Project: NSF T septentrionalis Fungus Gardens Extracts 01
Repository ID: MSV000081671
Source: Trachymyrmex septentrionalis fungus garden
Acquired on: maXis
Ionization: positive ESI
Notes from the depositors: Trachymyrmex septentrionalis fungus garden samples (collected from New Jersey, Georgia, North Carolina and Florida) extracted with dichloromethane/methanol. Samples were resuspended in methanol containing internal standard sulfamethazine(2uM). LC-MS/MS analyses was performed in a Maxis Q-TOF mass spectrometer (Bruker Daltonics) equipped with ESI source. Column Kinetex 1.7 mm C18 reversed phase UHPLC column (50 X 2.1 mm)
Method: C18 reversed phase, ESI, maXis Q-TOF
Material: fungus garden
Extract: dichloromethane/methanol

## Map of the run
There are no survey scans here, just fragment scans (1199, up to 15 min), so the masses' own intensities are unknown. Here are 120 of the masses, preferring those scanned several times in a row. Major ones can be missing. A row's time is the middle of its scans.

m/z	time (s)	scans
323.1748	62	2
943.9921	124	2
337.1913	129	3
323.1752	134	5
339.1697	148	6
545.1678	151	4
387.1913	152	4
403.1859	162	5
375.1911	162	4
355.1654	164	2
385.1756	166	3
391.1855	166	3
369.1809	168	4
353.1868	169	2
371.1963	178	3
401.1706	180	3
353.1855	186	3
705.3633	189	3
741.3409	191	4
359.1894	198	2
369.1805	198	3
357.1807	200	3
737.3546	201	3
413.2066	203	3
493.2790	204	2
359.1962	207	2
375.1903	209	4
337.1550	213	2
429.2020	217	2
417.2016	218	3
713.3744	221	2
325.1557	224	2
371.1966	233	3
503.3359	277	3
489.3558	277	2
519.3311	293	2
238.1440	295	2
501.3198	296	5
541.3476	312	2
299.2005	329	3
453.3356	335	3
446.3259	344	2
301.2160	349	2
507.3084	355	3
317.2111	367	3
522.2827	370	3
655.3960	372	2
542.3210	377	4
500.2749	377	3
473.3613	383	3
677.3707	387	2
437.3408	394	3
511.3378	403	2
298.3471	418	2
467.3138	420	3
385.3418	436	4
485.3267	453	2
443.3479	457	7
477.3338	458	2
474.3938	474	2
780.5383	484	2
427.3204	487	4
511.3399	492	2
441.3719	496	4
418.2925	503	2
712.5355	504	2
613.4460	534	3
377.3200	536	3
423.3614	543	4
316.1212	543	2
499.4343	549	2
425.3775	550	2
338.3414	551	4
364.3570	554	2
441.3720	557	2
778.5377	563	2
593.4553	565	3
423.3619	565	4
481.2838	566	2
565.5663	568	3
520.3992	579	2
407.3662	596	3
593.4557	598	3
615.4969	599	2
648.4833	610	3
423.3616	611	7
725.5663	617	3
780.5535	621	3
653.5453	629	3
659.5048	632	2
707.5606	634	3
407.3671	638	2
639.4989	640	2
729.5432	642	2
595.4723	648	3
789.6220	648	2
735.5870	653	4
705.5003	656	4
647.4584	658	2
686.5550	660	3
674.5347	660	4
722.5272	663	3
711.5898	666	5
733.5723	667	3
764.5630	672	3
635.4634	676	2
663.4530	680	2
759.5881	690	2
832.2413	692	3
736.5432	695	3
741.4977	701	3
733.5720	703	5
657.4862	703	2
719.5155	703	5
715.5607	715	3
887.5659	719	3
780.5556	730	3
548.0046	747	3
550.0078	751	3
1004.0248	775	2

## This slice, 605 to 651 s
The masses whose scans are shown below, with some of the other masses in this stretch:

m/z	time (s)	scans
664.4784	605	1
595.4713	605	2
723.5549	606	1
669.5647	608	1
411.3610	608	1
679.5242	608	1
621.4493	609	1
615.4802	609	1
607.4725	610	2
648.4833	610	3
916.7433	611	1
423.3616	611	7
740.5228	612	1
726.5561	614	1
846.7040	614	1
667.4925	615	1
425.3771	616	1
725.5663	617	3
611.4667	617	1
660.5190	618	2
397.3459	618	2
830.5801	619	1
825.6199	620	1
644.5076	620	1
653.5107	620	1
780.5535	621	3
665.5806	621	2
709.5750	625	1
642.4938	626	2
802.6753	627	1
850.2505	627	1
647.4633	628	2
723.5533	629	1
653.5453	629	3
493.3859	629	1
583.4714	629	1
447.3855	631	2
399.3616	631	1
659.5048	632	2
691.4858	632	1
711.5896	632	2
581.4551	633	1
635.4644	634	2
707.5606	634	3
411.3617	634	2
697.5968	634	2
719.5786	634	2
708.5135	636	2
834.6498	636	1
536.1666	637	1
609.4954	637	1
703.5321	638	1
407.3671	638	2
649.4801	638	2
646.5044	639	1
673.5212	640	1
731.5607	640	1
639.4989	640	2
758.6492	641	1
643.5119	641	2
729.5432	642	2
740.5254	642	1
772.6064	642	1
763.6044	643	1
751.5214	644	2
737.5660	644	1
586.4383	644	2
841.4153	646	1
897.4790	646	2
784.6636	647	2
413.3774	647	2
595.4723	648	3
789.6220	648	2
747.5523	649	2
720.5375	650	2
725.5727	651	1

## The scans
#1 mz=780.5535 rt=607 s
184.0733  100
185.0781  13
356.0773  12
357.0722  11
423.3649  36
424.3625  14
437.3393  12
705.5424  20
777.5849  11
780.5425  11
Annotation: [M+H]+ of PC 36:5, C44H78NO8P (rule-based lipid annotation).
Peaks:
- m/z 184.0733 C5H15NO4P+
- m/z 357.0722 C15H18O8P+

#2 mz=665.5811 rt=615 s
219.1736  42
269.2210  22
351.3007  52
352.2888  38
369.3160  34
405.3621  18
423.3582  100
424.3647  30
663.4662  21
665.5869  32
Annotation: Ion formula C40H77N2O5+; adduct and structure open. A better scan would help confirm this.

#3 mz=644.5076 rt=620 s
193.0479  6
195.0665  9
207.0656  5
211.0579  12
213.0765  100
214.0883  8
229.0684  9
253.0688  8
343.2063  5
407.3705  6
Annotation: Ion formula probably C36H70NO8+. A better scan would help confirm this.
Peaks:
- m/z 207.0656 C11H11O4+
- m/z 213.0765 C10H13O5+

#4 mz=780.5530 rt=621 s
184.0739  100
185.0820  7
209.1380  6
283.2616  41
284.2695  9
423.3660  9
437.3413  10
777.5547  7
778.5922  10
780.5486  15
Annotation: Level 3: PC 36:5 | C44H78NO8P | [M+H]+.
Peaks:
- m/z 184.0739 C5H15NO4P+
- m/z 209.1380 C9H21O5+
- m/z 283.2616 C18H35O2+
- m/z 437.3413 C30H45O2+
- m/z 780.5486 C44H79NO8P+ precursor

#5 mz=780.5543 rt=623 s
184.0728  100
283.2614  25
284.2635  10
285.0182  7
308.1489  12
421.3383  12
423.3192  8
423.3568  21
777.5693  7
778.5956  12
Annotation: Lipid: PC 36:5 (C44H78NO8P, [M+H]+).
Peaks:
- m/z 184.0728 C5H15NO4P+
- m/z 308.1489 C16H22NO5+

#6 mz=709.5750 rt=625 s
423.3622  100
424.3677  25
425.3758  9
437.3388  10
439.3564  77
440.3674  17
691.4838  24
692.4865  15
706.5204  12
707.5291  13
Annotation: Ion formula probably C46H77O5+.
Peaks:
- m/z 423.3622 C30H47O+
- m/z 425.3758 C30H49O+
- m/z 439.3564 C30H47O2+

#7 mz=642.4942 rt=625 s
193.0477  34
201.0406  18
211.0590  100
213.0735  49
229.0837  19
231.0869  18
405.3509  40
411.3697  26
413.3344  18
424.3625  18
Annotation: Ion formula probably C36H68NO8+. This ion alone may not settle the call.

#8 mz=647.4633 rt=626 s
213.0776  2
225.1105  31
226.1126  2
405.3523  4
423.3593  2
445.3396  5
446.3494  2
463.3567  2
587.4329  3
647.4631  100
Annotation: Ion formula probably C40H64NaO5+.
Peaks:
- m/z 225.1105 C10H18NaO4+
- m/z 405.3523 C30H45+
- m/z 423.3593 C28H48NaO+
- m/z 463.3567 C32H47O2+
- m/z 647.4631 C40H64NaO5+ precursor
Candidates for C40H64O5 [M+Na]+, with the chance of each:
- CC1(C)CCC2(COC(=O)CCCCCCCCC(=O)O)CCC3(C)C(=CCC4C5(C)CCC(=O)C(C)(C)C5CCC43C)C2C1 (13%)
- other (87%)

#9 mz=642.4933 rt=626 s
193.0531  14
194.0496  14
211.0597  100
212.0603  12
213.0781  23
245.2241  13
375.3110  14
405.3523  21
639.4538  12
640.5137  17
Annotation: Ion formula probably C36H68NO8+. This ion alone may not settle the call.
Peaks:
- m/z 211.0597 C10H11O5+
- m/z 213.0781 C13H11NO2+•
- m/z 375.3110 C21H43O5+

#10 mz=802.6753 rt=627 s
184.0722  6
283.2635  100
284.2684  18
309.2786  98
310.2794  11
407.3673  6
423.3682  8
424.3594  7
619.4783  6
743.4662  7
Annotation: Ion formula probably C46H92NO9+.
Peaks:
- m/z 283.2635 C18H35O2+
- m/z 309.2786 C20H37O2+
- m/z 407.3673 C30H47+
- m/z 619.4783 C34H67O9+
Candidates for C46H88O9 [M+NH4]+, with the chance of each:
- CCCCCCCCC=CCCCCCCCC(=O)OCCOCCOCCOCCOCCOCCOC(=O)CCCCCCCCCCCCCCC (in silico) (19%)
- other (81%)

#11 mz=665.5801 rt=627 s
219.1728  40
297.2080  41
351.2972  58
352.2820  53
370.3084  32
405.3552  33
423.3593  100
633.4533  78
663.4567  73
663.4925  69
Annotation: Ion formula probably C40H77N2O5+. A better scan would help confirm this.

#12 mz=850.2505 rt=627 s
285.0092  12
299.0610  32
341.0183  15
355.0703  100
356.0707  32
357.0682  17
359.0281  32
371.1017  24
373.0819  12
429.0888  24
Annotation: Likely siloxane background ion.

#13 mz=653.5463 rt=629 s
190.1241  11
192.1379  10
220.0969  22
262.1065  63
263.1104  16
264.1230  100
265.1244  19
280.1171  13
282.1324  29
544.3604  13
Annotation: Ion formula probably C38H73N2O6+. This ion alone may not settle the call.
Peaks:
- m/z 192.1379 C12H18NO+
- m/z 220.0969 C12H14NO3+
- m/z 262.1065 C14H16NO4+
- m/z 264.1230 C14H18NO4+
- m/z 280.1171 C14H18NO5+
- m/z 282.1324 C14H20NO5+

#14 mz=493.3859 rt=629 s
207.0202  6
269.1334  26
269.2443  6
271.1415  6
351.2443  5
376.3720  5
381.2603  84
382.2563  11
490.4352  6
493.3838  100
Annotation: Not annotated.

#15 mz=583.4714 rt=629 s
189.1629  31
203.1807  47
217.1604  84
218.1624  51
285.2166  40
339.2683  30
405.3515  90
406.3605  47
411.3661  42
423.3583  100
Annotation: Ion formula C38H63O4+; adduct and structure open. A better scan would help confirm this.

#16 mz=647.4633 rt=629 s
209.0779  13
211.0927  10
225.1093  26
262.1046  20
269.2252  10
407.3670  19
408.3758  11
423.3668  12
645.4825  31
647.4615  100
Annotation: Ion formula probably C40H64NaO5+. A better scan would help confirm this.

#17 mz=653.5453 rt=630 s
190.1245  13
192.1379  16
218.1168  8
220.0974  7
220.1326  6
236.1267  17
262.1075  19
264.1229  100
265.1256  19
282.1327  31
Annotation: Ion formula probably C38H73N2O6+. This ion alone may not settle the call.
Peaks:
- m/z 192.1379 C12H18NO+
- m/z 218.1168 C13H16NO2+
- m/z 220.0974 C12H14NO3+
- m/z 220.1326 C13H18NO2+
- m/z 262.1075 C14H16NO4+
- m/z 264.1229 C14H18NO4+
- m/z 282.1327 C14H20NO5+

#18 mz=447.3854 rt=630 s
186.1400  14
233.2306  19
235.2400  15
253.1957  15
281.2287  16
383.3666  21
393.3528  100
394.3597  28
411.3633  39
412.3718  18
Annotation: Ion formula probably C29H51O3+. A better scan would help confirm this.
Peaks:
- m/z 186.1400 C14H18+•
- m/z 383.3666 C28H47+ (loss of CH2O2 + H2O)
- m/z 393.3528 C29H45+ (loss of 3 H2O)
- m/z 394.3597 C29H46+•
- m/z 411.3633 C29H47O+ (loss of 2 H2O)
Candidates for C29H50O3 [M+H]+, with the chance of each:
- 3,7,16-Trihydroxystigmast-5-ene, CCC(CCC(C)C1C(O)CC2C3C(O)C=C4CC(O)CCC4(C)C3CCC21C)C(C)C (9%)
- CC(CCC(C)C1C(O)CC2C3CCC4CC(O)CCC4(C)C3CC(O)C21C)C1CC1C (4%)
- other (87%)

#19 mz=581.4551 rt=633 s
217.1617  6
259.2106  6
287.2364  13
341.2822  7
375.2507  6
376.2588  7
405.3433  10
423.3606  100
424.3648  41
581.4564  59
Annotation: Ion formula probably C38H61O4+.
Peaks:
- m/z 287.2364 C20H31O+
- m/z 341.2822 C24H37O+
- m/z 423.3606 C30H47O+
- m/z 581.4564 C38H61O4+ precursor

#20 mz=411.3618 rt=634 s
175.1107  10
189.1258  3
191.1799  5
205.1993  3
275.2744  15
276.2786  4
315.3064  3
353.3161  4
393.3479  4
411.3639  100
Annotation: Ion formula probably C29H47O+.

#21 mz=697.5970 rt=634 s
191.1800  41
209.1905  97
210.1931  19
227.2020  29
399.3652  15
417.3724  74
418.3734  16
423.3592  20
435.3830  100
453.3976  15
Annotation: Likely formula C42H80O7 ([M+H]+, ion C42H81O7+).
Peaks:
- m/z 191.1800 C14H23+
- m/z 209.1905 C14H25O+
- m/z 435.3830 C28H51O3+

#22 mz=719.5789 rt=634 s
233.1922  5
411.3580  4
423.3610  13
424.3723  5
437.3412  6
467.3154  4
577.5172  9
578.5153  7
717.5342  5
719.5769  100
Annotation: Comes out with scan 21, and together they fit one molecule, C42H80O7, as [M+H]+ there and [M+Na]+ here. So this ion is probably C42H80NaO7+.

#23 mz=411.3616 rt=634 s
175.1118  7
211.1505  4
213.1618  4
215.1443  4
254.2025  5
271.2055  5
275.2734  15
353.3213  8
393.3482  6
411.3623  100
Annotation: Ion formula C29H47O+; adduct and structure open.

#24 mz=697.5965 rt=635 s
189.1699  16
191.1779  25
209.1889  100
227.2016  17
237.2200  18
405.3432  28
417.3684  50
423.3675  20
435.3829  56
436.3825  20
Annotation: Ion formula C42H81O7+; adduct and structure open. A better scan would help confirm this.

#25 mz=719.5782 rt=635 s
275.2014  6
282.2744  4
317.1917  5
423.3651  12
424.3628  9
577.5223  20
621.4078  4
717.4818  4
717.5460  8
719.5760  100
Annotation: Comes out with scan 21, and together they fit one molecule, C42H80O7, as [M+H]+ there and [M+Na]+ here. So this ion is probably C42H80NaO7+.

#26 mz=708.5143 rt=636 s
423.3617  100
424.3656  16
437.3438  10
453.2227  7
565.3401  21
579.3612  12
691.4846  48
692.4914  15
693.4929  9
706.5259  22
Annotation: Best formula C38H67N7O4 as [M+Na]+; not identified further.
Peaks:
- m/z 423.3617 C30H47O+
- m/z 453.2227 C21H30N6NaO4+
- m/z 579.3612 C30H48N6NaO4+
- m/z 691.4846 C38H64N6NaO4+ (loss of NH3)

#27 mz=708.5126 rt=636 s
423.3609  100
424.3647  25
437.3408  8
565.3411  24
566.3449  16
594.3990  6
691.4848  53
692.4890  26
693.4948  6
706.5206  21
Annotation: Tentative formulas, best first: C46H66N3O3+ 0.10. Losses from the precursor: NH3 to 691.4848.

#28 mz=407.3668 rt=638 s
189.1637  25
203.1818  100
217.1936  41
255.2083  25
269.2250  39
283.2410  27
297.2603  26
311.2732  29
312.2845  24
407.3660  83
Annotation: Ion formula probably C30H47+.

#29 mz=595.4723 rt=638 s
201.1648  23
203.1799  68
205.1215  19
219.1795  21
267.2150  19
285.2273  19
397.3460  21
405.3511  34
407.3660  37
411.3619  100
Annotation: Ion formula probably C39H63O4+. Much of the strong signal is not assigned to this ion.

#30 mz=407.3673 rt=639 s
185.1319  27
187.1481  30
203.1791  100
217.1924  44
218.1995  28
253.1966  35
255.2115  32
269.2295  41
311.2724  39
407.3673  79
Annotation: Ion formula probably C30H47+.

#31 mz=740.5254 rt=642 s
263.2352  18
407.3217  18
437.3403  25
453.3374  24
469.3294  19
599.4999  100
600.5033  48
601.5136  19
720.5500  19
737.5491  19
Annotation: [M+H]+ of PE 36:4, C41H74NO8P (rule-based lipid annotation).
Peaks:
- m/z 437.3403 C23H50O5P+
- m/z 453.3374 C26H48NO3P+•
- m/z 469.3294 C23H50O7P+
- m/z 599.4999 C39H67O4+

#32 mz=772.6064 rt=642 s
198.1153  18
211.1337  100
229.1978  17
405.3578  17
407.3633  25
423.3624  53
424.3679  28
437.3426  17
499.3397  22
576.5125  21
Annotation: Ion formula probably C45H83NNaO7+. This ion alone may not settle the call.
Peaks:
- m/z 211.1337 C12H19O3+
- m/z 405.3578 C23H49O5+
- m/z 423.3624 C30H47O+
- m/z 499.3397 C29H48NaO5+
- m/z 576.5125 C38H67NNaO+

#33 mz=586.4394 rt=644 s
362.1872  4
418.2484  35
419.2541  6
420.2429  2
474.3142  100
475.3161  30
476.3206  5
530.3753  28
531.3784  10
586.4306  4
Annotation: Likely formula C36H60NO3P ([M+H]+, ion C36H61NO3P+). Class: Benzene and substituted derivatives.
Peaks:
- m/z 362.1872 C20H29NO3P+
- m/z 418.2484 C24H37NO3P+
- m/z 474.3142 C28H45NO3P+
- m/z 530.3753 C32H53NO3P+ (loss of C4H8)
Candidates for C36H60NO3P [M+H]+, with the chance of each:
- CCCCN(CCCC)P(=O)(Oc1ccc(C(C)(C)C)cc1C(C)(C)C)Oc1ccc(C(C)(C)C)cc1C(C)(C)C (in silico) (11%)
- CC(C)(C)c1cc(C(C)(C)C)c(OP(N)(=O)Oc2c(C(C)(C)C)cc(C(C)(C)C)cc2C(C)(C)C)c(C(C)(C)C)c1 (in silico) (3%)
- other (86%)

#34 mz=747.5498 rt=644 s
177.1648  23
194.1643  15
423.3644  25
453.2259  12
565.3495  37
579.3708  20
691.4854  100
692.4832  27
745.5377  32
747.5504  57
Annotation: Losses from the precursor: C4H8 to 691.4854.

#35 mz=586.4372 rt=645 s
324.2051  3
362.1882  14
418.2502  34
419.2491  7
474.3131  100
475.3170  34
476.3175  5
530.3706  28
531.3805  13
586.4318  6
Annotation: Likely formula C36H60NO3P ([M+H]+, ion C36H61NO3P+). Class: Benzene and substituted derivatives.
Peaks:
- m/z 362.1882 C20H29NO3P+
- m/z 418.2502 C24H37NO3P+
- m/z 474.3131 C28H45NO3P+
- m/z 531.3805 C32H54NO3P+•
- m/z 586.4318 C36H61NO3P+ precursor
Candidates for C36H60NO3P [M+H]+, with the chance of each:
- CCCCN(CCCC)P(=O)(Oc1ccc(C(C)(C)C)cc1C(C)(C)C)Oc1ccc(C(C)(C)C)cc1C(C)(C)C (in silico) (11%)
- CC(C)(C)c1cc(C(C)(C)C)c(OP(N)(=O)Oc2c(C(C)(C)C)cc(C(C)(C)C)cc2C(C)(C)C)c(C(C)(C)C)c1 (in silico) (3%)
- other (86%)

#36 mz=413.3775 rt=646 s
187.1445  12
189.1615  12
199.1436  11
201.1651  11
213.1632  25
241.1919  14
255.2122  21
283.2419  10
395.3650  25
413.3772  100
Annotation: Ion formula C29H49O+; adduct and structure open.

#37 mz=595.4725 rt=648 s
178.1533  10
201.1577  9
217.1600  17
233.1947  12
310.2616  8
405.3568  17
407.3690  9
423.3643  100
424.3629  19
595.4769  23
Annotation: Ion formula probably C39H63O4+. A better scan would help confirm this.

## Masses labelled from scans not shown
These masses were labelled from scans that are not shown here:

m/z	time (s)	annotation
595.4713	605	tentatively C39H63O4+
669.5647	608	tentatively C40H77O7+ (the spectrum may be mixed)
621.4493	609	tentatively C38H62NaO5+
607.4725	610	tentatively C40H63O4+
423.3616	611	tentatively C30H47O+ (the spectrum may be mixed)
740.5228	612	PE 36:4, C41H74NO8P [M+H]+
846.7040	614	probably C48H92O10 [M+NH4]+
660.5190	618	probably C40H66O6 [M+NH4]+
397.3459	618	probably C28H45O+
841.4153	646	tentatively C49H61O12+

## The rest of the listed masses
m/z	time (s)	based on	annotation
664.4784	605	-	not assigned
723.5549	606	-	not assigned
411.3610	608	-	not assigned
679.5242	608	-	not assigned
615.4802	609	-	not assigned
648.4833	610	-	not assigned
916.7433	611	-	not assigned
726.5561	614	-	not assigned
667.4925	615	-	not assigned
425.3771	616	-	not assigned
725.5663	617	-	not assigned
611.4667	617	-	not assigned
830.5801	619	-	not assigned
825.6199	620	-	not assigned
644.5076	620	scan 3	tentatively C36H70NO8+
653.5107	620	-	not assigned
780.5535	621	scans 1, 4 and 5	PC 36:5, C44H78NO8P [M+H]+
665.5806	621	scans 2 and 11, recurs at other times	probably C40H77N2O5+ (perhaps background, or a peak's tail)
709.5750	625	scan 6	tentatively C46H77O5+
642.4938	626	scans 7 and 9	tentatively C36H68NO8+
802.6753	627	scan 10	tentatively C46H92NO9+
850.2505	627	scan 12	probably a siloxane background ion
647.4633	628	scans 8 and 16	tentatively C40H64NaO5+
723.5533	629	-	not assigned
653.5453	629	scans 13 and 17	tentatively C38H73N2O6+
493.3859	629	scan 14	not assigned
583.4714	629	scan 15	probably C38H63O4+
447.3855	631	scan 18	tentatively C29H51O3+
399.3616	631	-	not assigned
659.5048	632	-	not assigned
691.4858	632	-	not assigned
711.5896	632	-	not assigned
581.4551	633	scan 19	tentatively C38H61O4+
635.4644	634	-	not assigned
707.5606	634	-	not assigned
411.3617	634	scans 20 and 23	tentatively C29H47O+
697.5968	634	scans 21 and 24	probably C42H80O7 [M+H]+
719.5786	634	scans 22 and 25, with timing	probably [M+Na]+ of the molecule that gives 697.5968 (C42H80O7)
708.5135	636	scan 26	probably C38H67N7O4 [M+Na]+
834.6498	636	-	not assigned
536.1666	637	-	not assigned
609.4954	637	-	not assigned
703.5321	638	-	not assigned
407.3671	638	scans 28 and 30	tentatively C30H47+
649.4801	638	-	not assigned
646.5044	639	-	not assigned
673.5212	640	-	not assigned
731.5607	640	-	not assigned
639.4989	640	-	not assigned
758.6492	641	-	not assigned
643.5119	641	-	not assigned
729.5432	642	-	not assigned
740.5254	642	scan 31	PE 36:4, C41H74NO8P [M+H]+
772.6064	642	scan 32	tentatively C45H83NNaO7+
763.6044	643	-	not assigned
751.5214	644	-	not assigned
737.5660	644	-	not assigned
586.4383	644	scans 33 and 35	probably C36H60NO3P [M+H]+
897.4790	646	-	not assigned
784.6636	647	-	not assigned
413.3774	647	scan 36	probably C29H49O+
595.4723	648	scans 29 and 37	tentatively C39H63O4+ (the spectrum may be mixed)
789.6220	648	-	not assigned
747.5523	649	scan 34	not assigned
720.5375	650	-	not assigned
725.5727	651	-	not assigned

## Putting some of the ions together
- At 634 s, 2 masses probably come from one molecule, C42H80O7: 697.5968 [M+H]+ and 719.5786 [M+Na]+.